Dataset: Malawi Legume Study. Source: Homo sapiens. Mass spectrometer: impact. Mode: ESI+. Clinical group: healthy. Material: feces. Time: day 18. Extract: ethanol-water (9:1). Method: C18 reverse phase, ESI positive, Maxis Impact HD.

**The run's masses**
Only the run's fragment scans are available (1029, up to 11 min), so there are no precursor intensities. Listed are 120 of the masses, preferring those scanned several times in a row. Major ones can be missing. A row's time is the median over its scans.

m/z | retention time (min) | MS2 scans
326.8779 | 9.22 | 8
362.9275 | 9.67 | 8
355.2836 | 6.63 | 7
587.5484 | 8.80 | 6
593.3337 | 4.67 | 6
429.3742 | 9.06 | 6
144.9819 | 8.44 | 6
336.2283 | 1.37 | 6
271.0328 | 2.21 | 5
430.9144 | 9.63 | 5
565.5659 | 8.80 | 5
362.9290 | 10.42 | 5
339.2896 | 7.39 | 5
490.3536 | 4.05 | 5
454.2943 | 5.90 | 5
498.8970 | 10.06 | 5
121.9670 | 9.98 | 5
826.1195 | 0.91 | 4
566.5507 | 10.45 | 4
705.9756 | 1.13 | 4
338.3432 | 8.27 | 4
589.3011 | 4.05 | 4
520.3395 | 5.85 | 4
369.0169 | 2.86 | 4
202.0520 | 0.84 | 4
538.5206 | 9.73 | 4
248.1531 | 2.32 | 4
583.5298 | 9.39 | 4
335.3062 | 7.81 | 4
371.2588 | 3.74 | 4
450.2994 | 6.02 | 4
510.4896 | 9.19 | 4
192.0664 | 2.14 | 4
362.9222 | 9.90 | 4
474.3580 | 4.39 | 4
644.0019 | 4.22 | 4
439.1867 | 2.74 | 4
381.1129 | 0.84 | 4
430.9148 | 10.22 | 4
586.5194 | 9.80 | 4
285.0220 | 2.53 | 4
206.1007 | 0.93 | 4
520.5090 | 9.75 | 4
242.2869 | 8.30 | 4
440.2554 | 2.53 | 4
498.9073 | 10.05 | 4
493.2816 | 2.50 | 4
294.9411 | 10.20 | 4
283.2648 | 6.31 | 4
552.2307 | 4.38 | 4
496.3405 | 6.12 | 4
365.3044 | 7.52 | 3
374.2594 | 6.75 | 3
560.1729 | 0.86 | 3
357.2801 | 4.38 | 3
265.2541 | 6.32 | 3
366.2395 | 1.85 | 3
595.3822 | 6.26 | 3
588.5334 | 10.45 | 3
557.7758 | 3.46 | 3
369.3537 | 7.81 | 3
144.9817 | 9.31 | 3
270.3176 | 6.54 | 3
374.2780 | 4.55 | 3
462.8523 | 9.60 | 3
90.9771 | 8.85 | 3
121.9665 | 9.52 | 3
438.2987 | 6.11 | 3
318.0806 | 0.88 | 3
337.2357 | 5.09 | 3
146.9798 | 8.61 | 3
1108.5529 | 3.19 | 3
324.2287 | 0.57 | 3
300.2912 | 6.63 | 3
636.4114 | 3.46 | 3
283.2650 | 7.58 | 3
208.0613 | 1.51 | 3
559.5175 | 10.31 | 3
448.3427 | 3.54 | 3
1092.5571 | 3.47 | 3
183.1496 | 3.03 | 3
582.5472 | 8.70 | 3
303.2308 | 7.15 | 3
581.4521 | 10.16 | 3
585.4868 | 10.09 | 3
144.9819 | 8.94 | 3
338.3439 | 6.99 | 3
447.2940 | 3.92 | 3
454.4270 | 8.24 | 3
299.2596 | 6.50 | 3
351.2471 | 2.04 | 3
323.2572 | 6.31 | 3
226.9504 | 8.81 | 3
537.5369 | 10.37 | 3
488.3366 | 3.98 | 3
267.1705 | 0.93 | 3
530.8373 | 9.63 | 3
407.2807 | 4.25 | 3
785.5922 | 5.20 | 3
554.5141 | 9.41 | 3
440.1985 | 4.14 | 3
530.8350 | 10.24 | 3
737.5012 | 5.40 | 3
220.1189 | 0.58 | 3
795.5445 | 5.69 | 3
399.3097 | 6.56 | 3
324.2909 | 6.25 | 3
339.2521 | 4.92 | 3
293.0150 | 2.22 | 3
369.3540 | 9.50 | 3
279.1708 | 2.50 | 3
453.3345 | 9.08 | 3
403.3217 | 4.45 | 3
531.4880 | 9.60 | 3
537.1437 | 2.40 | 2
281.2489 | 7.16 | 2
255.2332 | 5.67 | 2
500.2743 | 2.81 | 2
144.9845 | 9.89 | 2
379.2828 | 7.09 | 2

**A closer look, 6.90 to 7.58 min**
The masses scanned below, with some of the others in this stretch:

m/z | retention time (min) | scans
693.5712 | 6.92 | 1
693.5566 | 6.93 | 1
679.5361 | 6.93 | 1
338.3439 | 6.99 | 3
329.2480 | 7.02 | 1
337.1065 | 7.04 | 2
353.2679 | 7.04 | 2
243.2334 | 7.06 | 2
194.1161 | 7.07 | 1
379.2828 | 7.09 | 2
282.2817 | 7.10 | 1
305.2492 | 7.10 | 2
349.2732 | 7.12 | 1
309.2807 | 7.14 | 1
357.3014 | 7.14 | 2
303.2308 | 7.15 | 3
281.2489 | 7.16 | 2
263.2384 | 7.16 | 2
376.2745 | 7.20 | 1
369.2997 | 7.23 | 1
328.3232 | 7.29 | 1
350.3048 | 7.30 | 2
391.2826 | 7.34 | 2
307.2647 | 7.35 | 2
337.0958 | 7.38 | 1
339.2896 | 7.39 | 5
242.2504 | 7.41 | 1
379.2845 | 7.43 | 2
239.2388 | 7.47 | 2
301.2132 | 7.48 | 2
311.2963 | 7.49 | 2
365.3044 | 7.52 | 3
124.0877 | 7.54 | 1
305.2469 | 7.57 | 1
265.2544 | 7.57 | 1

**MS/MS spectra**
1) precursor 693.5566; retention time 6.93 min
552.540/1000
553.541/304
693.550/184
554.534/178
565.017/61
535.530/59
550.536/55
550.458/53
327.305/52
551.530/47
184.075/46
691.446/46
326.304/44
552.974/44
Probably PE-Cer 35:0;O3, C37H77N2O7P, as [M+H]+.
Fragment ions:
- 693.550 C37H78N2O7P+ precursor
- 552.540 C35H70NO3+
- 550.458 C30H65NO5P+
- 327.305 C24H39+
- 326.304 C20H40NO2+

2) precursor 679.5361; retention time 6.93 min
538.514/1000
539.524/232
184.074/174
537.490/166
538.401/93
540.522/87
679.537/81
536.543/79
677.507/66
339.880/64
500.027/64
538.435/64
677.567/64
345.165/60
The ion is C36H76N2O7P+. Likely class: Organic phosphoric acids and derivatives. This scan alone may not settle the call.
Fragment ions:
- 679.537 C36H76N2O7P+ precursor
- 536.543 C35H70NO2+
- 184.074 C5H15NO4P+

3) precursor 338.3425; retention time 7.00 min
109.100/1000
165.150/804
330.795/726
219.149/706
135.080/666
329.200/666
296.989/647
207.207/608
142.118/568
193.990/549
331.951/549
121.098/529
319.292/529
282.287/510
The ion is C22H44NO+. This scan alone may not settle the call.

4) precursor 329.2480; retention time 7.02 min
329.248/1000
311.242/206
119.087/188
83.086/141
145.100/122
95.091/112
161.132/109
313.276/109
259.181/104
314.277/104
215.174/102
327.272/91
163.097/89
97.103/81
Best ion formula, uncertain: C22H33O2+.

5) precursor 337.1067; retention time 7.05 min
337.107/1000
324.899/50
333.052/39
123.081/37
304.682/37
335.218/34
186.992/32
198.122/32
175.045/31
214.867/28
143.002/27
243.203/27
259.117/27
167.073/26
Best ion formula, uncertain: C18H18NaO5+. This scan alone may not settle the call.

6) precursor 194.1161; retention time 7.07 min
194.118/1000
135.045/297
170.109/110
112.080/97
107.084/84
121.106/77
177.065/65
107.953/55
Best ion formula, uncertain: C11H16NO2+. This scan alone may not settle the call.

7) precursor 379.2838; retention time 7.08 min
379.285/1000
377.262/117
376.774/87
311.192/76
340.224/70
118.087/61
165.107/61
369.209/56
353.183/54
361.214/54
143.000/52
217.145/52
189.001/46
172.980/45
Best ion formula, uncertain: C23H39O4+. This scan alone may not settle the call.

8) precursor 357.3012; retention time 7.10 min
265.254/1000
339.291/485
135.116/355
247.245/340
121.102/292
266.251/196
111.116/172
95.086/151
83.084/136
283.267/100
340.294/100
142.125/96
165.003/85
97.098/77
The ion is C21H41O4+. This scan alone may not settle the call.
Fragment ions:
- 339.291 C21H39O3+ (loss of H2O)
- 265.254 C18H33O+ (loss of C3H8O3)
- 135.116 C10H15+
- 121.102 C9H13+
- 111.116 C8H15+
- 95.086 C7H11+

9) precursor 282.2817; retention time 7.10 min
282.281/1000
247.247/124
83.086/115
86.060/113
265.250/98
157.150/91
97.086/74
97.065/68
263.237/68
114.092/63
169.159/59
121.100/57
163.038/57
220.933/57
The ion is C18H36NO+. This scan alone may not settle the call.

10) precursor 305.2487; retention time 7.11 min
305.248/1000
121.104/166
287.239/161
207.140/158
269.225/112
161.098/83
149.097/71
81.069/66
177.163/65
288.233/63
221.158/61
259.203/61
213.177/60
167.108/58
The ion is C20H33O2+.

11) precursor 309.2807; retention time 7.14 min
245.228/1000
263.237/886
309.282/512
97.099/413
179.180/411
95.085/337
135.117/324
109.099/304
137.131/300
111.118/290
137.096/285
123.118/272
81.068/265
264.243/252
Ion C20H37O2+, likely [M+H]+ of C20H36O2; structure open. This scan alone may not settle the call.
Fragment ions:
- 309.282 C20H37O2+ precursor
- 263.237 C18H31O+ (loss of C2H6O)
- 245.228 C18H29+
- 179.180 C13H23+
- 137.096 C9H13O+
- 135.117 C10H15+
- 123.118 C9H15+
- 111.118 C8H15+
- 95.085 C7H11+

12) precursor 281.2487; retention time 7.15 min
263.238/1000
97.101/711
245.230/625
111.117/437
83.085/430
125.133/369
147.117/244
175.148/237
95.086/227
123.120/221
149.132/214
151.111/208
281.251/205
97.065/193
Ion C18H33O2+, likely [M+H]+ of C18H32O2; structure open.
Fragment ions:
- 281.251 C18H33O2+ precursor
- 263.238 C18H31O+ (loss of H2O)
- 149.132 C11H17+
- 147.117 C11H15+
- 125.133 C9H17+
- 111.117 C8H15+
- 97.101 C7H13+
- 97.065 C6H9O+
- 95.086 C7H11+
- 83.085 C6H11+

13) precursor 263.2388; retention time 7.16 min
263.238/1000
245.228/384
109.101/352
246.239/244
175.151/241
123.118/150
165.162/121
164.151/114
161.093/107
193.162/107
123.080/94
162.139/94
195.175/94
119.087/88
Elutes with scan 12, and the two masses fit one molecule, C18H32O2, as [M+H]+ there and [M+H-H2O]+ here. That would make the ion C18H31O+.

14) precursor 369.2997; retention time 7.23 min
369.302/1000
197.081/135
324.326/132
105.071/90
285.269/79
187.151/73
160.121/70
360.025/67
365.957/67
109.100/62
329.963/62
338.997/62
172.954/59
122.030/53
Best ion formula, uncertain: C22H41O4+. This scan alone may not settle the call.

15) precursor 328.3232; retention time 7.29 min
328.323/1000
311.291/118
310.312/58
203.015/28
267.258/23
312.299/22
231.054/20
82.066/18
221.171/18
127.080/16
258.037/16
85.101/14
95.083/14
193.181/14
The ion is C20H42NO2+.

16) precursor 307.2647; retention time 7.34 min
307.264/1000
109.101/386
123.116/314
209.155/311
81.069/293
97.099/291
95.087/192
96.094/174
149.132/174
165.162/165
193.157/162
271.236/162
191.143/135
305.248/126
The ion is C20H35O2+.

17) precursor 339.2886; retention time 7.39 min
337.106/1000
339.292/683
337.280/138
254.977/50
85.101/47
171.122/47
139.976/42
Best ion formula, uncertain: C21H39O3+. This scan alone may not settle the call. Much of the strong signal is not assigned to this ion.

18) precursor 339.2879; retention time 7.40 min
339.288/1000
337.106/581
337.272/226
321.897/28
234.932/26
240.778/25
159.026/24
Best ion formula, uncertain: C21H39O3+. This scan alone may not settle the call.

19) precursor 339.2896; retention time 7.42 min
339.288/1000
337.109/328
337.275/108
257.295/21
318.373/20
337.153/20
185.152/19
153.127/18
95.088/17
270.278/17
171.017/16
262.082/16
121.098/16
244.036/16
Best ion formula, uncertain: C21H39O3+. This scan alone may not settle the call.

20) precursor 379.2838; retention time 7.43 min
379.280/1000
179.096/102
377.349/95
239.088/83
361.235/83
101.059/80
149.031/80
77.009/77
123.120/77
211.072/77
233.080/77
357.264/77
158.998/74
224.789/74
Best ion formula, uncertain: C21H40NaO4+. This scan alone may not settle the call.

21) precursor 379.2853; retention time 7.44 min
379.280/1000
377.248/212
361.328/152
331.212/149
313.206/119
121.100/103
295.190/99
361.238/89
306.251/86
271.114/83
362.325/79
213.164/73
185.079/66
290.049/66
Best ion formula, uncertain: C21H40NaO4+. This scan alone may not settle the call.

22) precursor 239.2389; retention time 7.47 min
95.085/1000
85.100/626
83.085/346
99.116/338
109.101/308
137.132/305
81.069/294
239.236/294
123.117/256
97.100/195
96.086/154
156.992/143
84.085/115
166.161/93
Ion C16H31O+, likely [M+H-H2O]+ of C16H32O2; structure open. This scan alone may not settle the call.
Ranked candidates for C16H32O2 [M+H-H2O]+:
- 0.38 Palmitic acid, CCCCCCCCCCCCCCCC(=O)O
- 0.03 2,3-dimethyltetradecanoic acid, CCCCCCCCCCCC(C)C(C)C(=O)O
- 0.59 other
Fragment ions:
- 239.236 C16H31O+ precursor
- 137.132 C10H17+
- 123.117 C9H15+
- 109.101 C8H13+
- 99.116 C7H15+
- 95.085 C7H11+
- 83.085 C6H11+

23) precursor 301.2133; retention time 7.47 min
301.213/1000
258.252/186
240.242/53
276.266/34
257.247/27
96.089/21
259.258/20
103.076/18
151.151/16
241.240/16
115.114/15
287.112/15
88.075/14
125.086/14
Best ion formula, uncertain: C18H30NaO2+. Another ion of the same compound would help confirm this.

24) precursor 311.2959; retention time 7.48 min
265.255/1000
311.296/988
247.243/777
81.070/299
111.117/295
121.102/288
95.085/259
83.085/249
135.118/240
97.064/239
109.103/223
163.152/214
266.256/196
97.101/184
A weak lead: FA 18:1 ethyl ester, C20H38O2, [M+H]+.
Fragment ions:
- 311.296 C20H39O2+ precursor
- 265.255 C18H33O+ (loss of C2H6O)
- 247.243 C18H31+
- 135.118 C10H15+
- 121.102 C9H13+
- 111.117 C8H15+
- 97.101 C7H13+
- 97.064 C6H9O+
- 95.085 C7H11+
- 83.085 C6H11+
- 81.070 C6H9+

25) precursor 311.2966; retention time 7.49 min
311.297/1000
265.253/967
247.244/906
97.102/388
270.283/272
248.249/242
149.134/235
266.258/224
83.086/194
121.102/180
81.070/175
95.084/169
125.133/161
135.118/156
Best ion formula, uncertain: C20H39O2+. This scan alone may not settle the call.
Fragment ions:
- 311.297 C20H39O2+ precursor
- 265.253 C18H33O+ (loss of C2H6O)
- 247.244 C18H31+
- 149.134 C11H17+
- 135.118 C10H15+
- 125.133 C9H17+
- 121.102 C9H13+
- 97.102 C7H13+
- 83.086 C6H11+
- 81.070 C6H9+

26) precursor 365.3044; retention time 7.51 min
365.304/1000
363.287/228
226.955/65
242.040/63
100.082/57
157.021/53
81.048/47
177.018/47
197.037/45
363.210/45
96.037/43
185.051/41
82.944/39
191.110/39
Best ion formula, uncertain: C23H41O3+. This scan alone may not settle the call.

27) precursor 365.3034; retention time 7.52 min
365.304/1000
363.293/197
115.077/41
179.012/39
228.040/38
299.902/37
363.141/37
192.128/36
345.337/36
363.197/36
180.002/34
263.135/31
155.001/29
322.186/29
Best ion formula, uncertain: C23H41O3+. This scan alone may not settle the call.

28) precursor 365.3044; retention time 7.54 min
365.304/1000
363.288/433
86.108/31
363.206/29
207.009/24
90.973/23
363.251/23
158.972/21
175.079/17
Best ion formula, uncertain: C23H41O3+. This scan alone may not settle the call.

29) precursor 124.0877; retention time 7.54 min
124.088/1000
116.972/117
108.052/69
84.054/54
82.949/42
Best ion formula, uncertain: C6H10N3+. This scan alone may not settle the call.

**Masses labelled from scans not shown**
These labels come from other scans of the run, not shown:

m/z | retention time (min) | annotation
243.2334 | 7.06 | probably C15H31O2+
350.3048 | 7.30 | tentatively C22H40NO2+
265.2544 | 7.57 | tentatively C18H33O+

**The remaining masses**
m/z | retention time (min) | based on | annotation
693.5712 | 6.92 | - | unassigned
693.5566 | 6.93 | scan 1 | likely PE-Cer 35:0;O3, C37H77N2O7P [M+H]+
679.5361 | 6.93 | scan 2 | probably C36H76N2O7P+
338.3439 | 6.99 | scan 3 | probably C22H44NO+
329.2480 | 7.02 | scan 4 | tentatively C22H33O2+
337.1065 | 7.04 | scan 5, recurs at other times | tentatively C18H18NaO5+ (perhaps background, or a peak's tail)
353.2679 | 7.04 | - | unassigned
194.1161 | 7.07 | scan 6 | tentatively C11H16NO2+
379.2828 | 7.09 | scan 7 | tentatively C23H39O4+
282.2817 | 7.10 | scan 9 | probably C18H36NO+
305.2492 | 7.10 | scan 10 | probably C20H33O2+
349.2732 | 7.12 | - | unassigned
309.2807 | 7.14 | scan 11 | probably C20H36O2 [M+H]+
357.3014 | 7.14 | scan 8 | probably C21H41O4+
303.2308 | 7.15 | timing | probably [M+Na]+ of the molecule that gives 281.2489 (C18H32O2)
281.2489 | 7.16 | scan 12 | probably C18H32O2 [M+H]+
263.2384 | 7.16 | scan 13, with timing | probably [M+H-H2O]+ of the molecule that gives 281.2489 (C18H32O2)
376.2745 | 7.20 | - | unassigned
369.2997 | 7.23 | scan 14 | tentatively C22H41O4+
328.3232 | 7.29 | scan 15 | probably C20H42NO2+
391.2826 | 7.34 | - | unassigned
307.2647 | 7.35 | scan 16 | probably C20H35O2+
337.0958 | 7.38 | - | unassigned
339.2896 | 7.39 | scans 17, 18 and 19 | tentatively C21H39O3+ (the spectrum may be mixed)
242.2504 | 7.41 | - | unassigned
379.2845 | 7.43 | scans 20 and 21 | tentatively C21H40NaO4+
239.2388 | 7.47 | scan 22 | probably C16H32O2 [M+H-H2O]+
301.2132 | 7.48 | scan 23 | tentatively C18H30NaO2+
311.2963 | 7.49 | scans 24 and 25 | tentatively FA 18:1 ethyl ester, C20H38O2 [M+H]+
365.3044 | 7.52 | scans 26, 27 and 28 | tentatively C23H41O3+
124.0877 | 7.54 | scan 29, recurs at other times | tentatively C6H10N3+ (perhaps background, or a peak's tail)
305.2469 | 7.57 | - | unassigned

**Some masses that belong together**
- At 7.16 min, 3 masses probably come from one molecule, C18H32O2: 281.2489 [M+H]+, 303.2308 [M+Na]+ and 263.2384 [M+H-H2O]+.